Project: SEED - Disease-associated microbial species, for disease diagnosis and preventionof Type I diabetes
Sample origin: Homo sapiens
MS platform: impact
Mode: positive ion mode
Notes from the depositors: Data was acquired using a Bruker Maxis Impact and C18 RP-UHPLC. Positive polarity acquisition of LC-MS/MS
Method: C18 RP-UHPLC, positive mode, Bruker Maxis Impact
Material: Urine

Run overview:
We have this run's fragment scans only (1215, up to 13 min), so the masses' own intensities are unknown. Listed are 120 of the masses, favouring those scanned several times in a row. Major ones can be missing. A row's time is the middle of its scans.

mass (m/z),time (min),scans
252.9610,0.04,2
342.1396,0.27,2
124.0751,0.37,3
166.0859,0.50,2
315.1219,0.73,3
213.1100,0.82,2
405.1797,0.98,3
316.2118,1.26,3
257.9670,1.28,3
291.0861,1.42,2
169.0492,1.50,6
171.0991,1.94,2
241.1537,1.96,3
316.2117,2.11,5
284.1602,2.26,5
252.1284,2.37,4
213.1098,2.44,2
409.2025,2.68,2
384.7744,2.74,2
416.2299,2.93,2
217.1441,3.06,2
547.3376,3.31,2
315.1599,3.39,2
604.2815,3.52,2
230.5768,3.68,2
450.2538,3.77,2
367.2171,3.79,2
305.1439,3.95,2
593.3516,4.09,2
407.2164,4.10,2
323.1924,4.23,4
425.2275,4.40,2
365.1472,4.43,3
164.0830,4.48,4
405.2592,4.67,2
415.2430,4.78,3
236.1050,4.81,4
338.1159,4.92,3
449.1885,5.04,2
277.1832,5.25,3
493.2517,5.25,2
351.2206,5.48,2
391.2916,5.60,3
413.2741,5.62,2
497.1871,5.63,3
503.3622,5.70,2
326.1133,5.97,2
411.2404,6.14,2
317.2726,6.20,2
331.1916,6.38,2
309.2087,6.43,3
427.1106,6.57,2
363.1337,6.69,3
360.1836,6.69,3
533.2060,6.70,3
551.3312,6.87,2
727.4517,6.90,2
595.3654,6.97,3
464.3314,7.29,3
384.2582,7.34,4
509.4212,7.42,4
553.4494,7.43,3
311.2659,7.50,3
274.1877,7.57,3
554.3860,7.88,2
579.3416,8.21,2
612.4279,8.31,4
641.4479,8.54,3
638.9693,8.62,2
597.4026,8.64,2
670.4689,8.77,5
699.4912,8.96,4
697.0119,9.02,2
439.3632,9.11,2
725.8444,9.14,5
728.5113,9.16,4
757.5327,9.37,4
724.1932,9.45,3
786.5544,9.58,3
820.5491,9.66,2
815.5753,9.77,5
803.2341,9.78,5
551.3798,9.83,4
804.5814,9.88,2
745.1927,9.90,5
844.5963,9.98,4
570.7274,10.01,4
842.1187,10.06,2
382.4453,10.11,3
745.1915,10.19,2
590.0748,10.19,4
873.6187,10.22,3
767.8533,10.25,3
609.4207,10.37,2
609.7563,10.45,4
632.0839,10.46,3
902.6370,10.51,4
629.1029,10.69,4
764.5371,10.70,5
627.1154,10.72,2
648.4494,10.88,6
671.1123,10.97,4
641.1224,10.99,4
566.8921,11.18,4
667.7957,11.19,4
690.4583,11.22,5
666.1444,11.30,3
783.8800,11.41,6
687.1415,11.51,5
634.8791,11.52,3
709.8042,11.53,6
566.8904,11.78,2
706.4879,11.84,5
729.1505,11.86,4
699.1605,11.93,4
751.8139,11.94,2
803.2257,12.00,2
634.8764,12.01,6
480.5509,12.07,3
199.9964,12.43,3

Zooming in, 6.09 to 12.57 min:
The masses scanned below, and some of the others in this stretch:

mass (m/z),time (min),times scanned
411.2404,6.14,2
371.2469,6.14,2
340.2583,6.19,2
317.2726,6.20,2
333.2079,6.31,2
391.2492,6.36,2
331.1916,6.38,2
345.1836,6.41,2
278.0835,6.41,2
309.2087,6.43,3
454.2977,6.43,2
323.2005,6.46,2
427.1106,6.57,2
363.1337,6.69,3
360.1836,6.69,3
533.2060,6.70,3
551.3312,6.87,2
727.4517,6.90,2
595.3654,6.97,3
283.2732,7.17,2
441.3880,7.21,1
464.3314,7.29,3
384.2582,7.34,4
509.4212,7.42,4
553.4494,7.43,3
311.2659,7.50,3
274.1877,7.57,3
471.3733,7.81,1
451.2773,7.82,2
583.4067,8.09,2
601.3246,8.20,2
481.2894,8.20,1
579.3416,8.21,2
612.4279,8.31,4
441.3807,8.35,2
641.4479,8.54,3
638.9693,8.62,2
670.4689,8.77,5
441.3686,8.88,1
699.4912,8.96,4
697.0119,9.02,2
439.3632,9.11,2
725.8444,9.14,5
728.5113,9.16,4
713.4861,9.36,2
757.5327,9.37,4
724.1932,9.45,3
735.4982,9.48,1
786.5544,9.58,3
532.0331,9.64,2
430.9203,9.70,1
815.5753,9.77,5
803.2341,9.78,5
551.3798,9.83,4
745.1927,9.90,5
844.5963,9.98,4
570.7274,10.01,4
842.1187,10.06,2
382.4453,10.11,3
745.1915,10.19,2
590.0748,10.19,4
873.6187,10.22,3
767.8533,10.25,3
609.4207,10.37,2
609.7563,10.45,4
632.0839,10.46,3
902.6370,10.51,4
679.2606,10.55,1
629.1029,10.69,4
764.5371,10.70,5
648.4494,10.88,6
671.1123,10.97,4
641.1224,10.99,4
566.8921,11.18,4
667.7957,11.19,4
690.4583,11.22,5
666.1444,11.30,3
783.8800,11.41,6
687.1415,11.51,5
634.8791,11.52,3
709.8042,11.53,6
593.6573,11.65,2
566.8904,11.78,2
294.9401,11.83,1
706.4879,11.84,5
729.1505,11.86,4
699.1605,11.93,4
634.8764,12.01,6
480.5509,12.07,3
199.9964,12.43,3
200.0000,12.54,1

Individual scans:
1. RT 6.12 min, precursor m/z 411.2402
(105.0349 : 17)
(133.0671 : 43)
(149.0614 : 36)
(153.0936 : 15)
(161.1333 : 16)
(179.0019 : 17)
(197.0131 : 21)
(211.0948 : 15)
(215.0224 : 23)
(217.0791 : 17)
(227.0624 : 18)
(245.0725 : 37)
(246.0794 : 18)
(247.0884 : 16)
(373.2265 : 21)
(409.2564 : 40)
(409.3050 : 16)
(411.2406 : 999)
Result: No confident match or formula.

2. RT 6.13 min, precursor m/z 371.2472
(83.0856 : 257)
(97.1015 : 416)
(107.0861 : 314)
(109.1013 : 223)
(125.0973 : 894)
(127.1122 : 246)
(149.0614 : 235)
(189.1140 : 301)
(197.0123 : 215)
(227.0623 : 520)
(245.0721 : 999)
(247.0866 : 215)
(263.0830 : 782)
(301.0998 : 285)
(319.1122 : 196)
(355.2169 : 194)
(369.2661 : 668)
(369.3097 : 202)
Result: Fragments with one fitting formula: 107.0861 C8H11+, 97.1015 C7H13+, 83.0856 C6H11+.

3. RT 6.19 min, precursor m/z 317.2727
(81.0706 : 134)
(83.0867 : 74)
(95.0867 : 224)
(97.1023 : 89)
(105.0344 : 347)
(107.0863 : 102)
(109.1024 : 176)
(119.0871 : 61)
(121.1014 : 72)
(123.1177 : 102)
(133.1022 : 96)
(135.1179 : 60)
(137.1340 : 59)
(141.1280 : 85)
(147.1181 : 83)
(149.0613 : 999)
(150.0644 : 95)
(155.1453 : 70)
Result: Ion formula C18H37O4+; adduct and structure open. A better scan would help confirm this.

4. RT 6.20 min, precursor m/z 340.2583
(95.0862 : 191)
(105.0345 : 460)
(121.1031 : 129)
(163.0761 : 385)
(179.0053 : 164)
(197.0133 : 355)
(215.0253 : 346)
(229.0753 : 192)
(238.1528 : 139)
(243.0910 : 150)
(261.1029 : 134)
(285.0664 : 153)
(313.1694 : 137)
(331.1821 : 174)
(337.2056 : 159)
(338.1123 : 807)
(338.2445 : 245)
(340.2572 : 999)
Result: Fragments with one fitting formula: 121.1031 C9H13+, 95.0862 C7H11+.

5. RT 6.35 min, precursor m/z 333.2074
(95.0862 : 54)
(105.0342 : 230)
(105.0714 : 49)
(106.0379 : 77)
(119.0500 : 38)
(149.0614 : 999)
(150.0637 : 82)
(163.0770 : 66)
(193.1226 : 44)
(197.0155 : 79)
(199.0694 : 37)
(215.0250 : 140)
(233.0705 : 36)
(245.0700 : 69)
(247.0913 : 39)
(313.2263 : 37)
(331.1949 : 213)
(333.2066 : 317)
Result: Tentative composition C18H30NaO4+. This ion alone may not settle the call. Confidence 0.59.
Fragment ions:
333.2066 = C18H30NaO4+ (precursor)
193.1226 = C12H17O2+
163.0770 = C10H11O2+
149.0614 = C9H9O2+
105.0714 = C8H9+
105.0342 = C7H5O+
95.0862 = C7H11+

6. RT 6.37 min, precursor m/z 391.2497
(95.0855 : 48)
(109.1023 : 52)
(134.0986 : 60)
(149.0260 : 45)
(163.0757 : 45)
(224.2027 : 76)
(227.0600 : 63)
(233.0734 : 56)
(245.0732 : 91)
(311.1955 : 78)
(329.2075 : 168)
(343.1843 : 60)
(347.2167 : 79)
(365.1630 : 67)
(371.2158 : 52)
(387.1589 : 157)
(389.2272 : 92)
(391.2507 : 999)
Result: Tentative composition C21H36NaO5+. This ion alone may not settle the call.

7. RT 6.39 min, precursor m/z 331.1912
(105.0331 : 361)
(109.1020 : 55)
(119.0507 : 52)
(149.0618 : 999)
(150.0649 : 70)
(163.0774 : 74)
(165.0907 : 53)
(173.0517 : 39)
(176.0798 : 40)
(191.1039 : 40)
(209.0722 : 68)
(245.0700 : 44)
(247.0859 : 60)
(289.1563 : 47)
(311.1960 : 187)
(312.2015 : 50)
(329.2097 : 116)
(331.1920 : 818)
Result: [M+Na]+ of C18H28O4; best candidate, uncertain: 2-(2-heptoxyethoxy)ethyl benzoate, CCCCCCCOCCOCCOC(=O)c1ccccc1. Confidence 0.54.
Fragment ions:
331.1920 = C18H28NaO4+ (precursor)
191.1039 = C10H16NaO2+
163.0774 = C10H11O2+
149.0618 = C9H9O2+
119.0507 = C8H7O+
109.1020 = C8H13+
Possible structures for C18H28O4 [M+Na]+ (probability):
2-(2-heptoxyethoxy)ethyl benzoate, CCCCCCCOCCOCCOC(=O)c1ccccc1, p=0.54
something else, p=0.46

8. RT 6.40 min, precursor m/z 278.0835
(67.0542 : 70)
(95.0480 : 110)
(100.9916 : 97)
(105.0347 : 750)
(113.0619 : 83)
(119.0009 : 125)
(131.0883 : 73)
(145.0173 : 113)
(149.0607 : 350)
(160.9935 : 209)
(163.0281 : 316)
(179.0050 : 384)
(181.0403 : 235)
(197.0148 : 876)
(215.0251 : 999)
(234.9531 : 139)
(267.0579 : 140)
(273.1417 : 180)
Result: Not annotated.

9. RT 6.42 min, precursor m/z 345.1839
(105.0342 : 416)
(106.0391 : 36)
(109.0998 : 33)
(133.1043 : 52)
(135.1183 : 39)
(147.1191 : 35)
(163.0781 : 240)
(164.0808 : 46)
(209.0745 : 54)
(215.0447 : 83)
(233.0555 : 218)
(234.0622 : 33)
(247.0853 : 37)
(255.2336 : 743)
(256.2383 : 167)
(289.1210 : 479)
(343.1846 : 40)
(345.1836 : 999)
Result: Tentative composition C15H31NaO5P+. Confidence 0.73. Likely class: Organic phosphonic acids and derivatives. A better scan would help confirm this.
Fragment ions:
345.1836 = C15H31NaO5P+ (precursor)
289.1210 = C11H23NaO5P+ loss of C4H8
233.0555 = C7H15NaO5P+
215.0447 = C7H13NaO4P+
135.1183 = C10H15+
105.0342 = C7H5O+
Possible structures for C15H31O5P [M+Na]+ (probability):
butyl 3-dibutoxyphosphorylpropanoate, CCCCOC(=O)CCP(=O)(OCCCC)OCCCC, p=0.29
butyl 2-dibutoxyphosphorylpropanoate, CCCCOC(=O)C(C)P(=O)(OCCCC)OCCCC, p=0.04
something else, p=0.67

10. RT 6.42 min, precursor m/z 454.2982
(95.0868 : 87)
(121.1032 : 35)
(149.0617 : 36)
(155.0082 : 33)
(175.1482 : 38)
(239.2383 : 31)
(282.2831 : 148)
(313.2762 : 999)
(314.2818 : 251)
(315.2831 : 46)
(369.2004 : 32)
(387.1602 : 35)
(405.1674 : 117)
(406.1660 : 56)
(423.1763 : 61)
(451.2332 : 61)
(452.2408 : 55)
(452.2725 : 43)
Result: Ion formula C21H45NO7P+; adduct and structure open. Confidence 0.95. Likely class: Glycerophospholipids. A better scan would help confirm this.
Fragment ions:
313.2762 = C19H37O3+
95.0868 = C7H11+

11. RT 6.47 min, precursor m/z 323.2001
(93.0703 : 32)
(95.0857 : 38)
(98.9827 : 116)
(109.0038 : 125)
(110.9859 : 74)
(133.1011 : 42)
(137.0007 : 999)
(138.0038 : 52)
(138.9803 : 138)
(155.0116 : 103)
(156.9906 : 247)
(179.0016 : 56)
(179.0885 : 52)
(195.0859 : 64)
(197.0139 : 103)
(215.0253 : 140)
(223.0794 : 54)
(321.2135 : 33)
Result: Tentative composition C15H32O5P+. Confidence 0.74. Likely class: Organic phosphonic acids and derivatives.
Fragment ions:
138.9803 = C2H4O5P+
137.0007 = C3H6O4P+
133.1011 = C10H13+
110.9859 = CH4O4P+
109.0038 = C2H6O3P+
98.9827 = H4O4P+
Possible structures for C15H31O5P [M+H]+ (probability):
butyl 3-dibutoxyphosphorylpropanoate, CCCCOC(=O)CCP(=O)(OCCCC)OCCCC, p=0.35
butyl 2-dibutoxyphosphorylpropanoate, CCCCOC(=O)C(C)P(=O)(OCCCC)OCCCC, p=0.07
something else, p=0.58

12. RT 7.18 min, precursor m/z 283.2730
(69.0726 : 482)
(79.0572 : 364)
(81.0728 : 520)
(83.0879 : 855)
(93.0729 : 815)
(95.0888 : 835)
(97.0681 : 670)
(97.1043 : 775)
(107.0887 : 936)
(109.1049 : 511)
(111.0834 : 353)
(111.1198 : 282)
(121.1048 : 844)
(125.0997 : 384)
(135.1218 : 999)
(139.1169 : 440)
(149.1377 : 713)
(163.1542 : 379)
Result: No confident match or formula.

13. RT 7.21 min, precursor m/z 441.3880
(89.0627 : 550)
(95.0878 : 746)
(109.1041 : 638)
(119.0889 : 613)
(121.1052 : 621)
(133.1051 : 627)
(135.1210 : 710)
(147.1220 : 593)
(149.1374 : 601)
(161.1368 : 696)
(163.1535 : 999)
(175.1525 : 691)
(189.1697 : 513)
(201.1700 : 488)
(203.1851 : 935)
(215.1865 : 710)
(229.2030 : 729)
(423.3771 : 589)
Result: Losses from the precursor: H2O to 423.3771.

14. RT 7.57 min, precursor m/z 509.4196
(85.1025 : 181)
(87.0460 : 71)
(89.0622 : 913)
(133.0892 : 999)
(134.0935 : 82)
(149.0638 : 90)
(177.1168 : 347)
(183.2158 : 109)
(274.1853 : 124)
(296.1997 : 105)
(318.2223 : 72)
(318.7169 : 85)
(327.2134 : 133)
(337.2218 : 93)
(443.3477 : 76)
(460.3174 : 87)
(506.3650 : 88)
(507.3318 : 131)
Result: Fragments with one fitting formula: 87.0460 C4H7O2+, 85.1025 C6H13+.

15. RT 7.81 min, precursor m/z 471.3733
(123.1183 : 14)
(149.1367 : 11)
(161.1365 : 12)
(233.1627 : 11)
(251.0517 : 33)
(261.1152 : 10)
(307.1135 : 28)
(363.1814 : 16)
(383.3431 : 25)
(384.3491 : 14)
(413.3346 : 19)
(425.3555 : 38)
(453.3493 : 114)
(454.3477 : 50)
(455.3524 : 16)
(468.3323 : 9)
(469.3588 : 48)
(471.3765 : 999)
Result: Losses from the precursor: NH3 to 454.3477. Fragments with one fitting formula: 123.1183 C9H15+.

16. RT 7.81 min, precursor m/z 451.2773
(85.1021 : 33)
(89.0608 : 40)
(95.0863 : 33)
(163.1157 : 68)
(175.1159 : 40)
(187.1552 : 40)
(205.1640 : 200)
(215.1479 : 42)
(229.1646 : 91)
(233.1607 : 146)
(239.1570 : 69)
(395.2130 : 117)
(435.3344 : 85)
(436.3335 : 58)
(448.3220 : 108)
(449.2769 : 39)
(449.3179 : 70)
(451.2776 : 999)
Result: Losses from the precursor: C4H8 to 395.2130. Fragments with one fitting formula: 95.0863 C7H11+, 89.0608 C4H9O2+, 85.1021 C6H13+. Commonly read as 89.0608 (polyethylene glycol unit), though other structures fit.

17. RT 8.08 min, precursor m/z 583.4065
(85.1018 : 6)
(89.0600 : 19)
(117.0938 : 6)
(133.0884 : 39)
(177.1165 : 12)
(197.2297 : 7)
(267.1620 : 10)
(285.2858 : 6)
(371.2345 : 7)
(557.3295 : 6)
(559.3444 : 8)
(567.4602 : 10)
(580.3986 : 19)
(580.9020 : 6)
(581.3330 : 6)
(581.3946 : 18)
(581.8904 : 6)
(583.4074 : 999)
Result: Fragments with one fitting formula: 89.0600 C4H9O2+, 85.1018 C6H13+. Commonly read as 89.0600 (polyethylene glycol unit), though other structures fit.

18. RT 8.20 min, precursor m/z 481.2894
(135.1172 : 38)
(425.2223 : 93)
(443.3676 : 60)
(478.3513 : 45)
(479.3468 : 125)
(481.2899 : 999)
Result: Tentative composition C32H37N2O2+. A better scan would help confirm this.

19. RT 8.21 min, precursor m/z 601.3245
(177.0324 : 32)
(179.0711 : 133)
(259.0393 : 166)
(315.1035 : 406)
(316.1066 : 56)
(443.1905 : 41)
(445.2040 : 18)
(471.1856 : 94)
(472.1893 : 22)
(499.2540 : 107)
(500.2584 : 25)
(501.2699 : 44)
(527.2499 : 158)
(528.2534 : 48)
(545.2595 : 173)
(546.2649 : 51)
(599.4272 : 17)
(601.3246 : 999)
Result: Losses from the precursor: C4H8 to 545.2595. Formula candidates: C30H49O12+ 0.20.

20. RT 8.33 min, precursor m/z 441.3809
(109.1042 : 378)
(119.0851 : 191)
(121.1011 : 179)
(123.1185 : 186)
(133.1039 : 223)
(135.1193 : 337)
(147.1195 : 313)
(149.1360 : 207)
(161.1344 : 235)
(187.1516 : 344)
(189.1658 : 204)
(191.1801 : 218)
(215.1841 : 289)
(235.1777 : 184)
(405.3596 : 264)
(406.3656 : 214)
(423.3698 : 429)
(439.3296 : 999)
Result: Losses from the precursor: H2O to 423.3698, 2 H2O to 405.3596. Fragments with one fitting formula: 123.1185 C9H15+.

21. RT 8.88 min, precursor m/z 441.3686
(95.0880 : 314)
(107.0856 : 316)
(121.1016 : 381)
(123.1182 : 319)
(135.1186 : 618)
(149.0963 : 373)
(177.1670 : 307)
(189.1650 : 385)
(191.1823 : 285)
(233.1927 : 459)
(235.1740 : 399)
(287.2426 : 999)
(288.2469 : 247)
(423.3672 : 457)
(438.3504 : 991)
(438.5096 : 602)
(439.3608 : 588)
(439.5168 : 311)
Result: Tentative composition C30H49O2+. A better scan would help confirm this.

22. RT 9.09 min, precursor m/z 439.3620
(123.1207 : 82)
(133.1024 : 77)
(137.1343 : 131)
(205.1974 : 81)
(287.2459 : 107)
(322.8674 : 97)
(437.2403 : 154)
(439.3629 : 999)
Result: Tentative composition C30H47O2+. A better scan would help confirm this.

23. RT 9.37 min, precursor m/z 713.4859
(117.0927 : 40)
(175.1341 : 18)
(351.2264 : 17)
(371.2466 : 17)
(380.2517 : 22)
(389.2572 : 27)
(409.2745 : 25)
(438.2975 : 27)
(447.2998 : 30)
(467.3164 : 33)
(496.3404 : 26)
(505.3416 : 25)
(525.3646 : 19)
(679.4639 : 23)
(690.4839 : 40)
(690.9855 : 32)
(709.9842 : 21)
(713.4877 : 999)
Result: Unassigned.

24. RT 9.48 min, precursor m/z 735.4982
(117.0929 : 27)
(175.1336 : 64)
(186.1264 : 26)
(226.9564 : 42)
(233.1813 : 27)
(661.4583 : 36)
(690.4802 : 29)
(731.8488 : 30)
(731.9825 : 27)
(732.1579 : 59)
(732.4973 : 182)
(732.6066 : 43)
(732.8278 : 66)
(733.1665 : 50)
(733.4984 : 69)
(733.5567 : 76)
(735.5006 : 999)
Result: Losses from the precursor: CH3NO to 690.4802. Fragments with one fitting formula: 117.0929 C6H13O2+.

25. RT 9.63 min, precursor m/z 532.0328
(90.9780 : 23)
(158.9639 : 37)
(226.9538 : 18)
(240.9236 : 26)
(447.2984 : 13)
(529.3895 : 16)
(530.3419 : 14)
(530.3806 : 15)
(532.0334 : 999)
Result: Likely inorganic or metal-containing ion. A better scan would help confirm this. Confidence 0.72.

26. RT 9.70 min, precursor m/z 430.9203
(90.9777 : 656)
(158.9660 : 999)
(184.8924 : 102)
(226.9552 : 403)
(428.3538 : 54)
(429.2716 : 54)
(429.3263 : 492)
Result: Likely inorganic or metal-containing ion. Confidence 0.80.

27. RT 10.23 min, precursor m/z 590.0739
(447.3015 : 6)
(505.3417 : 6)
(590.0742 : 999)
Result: Likely inorganic or metal-containing ion. A better scan would help confirm this. Confidence 0.74.

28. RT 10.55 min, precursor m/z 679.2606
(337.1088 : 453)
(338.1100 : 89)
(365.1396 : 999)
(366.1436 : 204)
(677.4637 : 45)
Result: Formula candidates: C33H43O15+ 0.45.

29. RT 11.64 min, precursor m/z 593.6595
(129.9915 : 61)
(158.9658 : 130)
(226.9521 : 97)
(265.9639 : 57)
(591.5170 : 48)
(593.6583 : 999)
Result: Likely inorganic or metal-containing ion. Confidence 0.80.

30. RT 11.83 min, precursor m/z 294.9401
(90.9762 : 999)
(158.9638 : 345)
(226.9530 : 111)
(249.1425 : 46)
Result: Likely salt cluster ion. Confidence 0.80.

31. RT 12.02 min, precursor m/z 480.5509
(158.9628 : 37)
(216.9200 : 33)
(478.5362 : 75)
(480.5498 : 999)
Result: Tentative composition C33H70N+.

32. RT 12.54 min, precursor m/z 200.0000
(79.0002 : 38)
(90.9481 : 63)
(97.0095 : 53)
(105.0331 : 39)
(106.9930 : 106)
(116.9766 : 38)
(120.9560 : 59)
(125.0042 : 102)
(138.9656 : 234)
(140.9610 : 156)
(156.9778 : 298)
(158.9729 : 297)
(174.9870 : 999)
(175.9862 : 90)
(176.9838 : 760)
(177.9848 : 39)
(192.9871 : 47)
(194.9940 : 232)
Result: Likely inorganic or metal-containing ion. Confidence 0.80.

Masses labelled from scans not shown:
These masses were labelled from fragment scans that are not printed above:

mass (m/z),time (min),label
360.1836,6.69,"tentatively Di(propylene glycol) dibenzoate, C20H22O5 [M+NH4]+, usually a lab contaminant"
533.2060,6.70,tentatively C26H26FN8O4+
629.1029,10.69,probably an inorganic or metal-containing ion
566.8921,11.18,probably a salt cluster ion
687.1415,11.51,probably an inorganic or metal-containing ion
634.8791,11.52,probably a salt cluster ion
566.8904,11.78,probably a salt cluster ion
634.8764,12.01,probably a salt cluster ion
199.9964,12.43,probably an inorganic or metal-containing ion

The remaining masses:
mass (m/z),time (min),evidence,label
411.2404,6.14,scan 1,unknown
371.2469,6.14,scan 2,unknown
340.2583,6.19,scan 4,unknown
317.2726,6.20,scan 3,probably C18H37O4+
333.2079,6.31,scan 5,tentatively C18H30NaO4+
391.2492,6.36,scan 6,tentatively C21H36NaO5+
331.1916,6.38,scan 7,"tentatively 2-(2-heptoxyethoxy)ethyl benzoate, C18H28O4 [M+Na]+, usually a lab contaminant"
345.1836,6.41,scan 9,tentatively C15H31NaO5P+
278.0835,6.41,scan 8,unknown
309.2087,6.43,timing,"probably [M+H]+ of the molecule that gives 331.1916 (tentatively 2-(2-heptoxyethoxy)ethyl benzoate), usually a lab contaminant"
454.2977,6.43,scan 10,probably C21H45NO7P+
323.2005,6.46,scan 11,tentatively C15H32O5P+
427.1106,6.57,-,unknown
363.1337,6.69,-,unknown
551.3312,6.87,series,"probably a PEG-type polymer or detergent, in a series with steps of C2H4O"
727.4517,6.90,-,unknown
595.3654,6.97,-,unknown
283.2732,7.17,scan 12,unknown
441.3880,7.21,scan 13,unknown
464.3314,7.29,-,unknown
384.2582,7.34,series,"probably a PEG-type polymer or detergent, in a series with steps of C2H4O"
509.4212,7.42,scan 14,unknown
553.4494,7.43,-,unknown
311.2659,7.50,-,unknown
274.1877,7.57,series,"probably a PEG-type polymer or detergent, in a series with steps of C2H4O"
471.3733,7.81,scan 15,unknown
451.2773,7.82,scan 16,unknown
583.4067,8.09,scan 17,unknown
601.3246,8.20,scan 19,unknown
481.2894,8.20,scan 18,tentatively C32H37N2O2+
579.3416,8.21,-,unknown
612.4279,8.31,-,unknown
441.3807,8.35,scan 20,unknown
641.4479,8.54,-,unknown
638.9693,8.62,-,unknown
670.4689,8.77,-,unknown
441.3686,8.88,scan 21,tentatively C30H49O2+
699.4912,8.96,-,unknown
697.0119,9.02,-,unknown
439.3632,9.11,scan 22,tentatively C30H47O2+
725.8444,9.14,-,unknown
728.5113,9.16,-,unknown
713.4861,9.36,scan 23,unknown
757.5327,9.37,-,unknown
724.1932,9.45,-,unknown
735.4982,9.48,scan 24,unknown
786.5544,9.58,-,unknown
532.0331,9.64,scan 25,probably an inorganic or metal-containing ion
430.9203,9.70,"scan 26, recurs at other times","probably an inorganic or metal-containing ion (perhaps background, or a peak's tail)"
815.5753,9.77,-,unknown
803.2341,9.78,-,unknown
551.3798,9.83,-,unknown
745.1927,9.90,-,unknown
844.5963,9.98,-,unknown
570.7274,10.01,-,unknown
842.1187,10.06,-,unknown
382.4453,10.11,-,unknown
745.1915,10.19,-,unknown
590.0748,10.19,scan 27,probably an inorganic or metal-containing ion
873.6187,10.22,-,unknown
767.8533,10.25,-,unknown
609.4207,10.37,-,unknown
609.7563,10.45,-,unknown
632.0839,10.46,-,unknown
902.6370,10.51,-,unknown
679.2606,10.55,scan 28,unknown
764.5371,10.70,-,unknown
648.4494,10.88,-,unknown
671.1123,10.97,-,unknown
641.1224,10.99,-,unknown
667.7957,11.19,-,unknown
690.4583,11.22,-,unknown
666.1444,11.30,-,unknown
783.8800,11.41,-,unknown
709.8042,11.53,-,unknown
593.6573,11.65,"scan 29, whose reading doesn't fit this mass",unknown
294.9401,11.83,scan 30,probably a salt cluster ion
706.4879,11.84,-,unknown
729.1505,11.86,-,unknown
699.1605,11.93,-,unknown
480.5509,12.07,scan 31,tentatively C33H70N+
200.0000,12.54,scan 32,probably an inorganic or metal-containing ion

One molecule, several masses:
- At 6.38 min, 2 masses probably come from one molecule, tentatively 2-(2-heptoxyethoxy)ethyl benzoate (C18H28O4), usually a lab contaminant: 331.1916 [M+Na]+ and 309.2087 [M+H]+.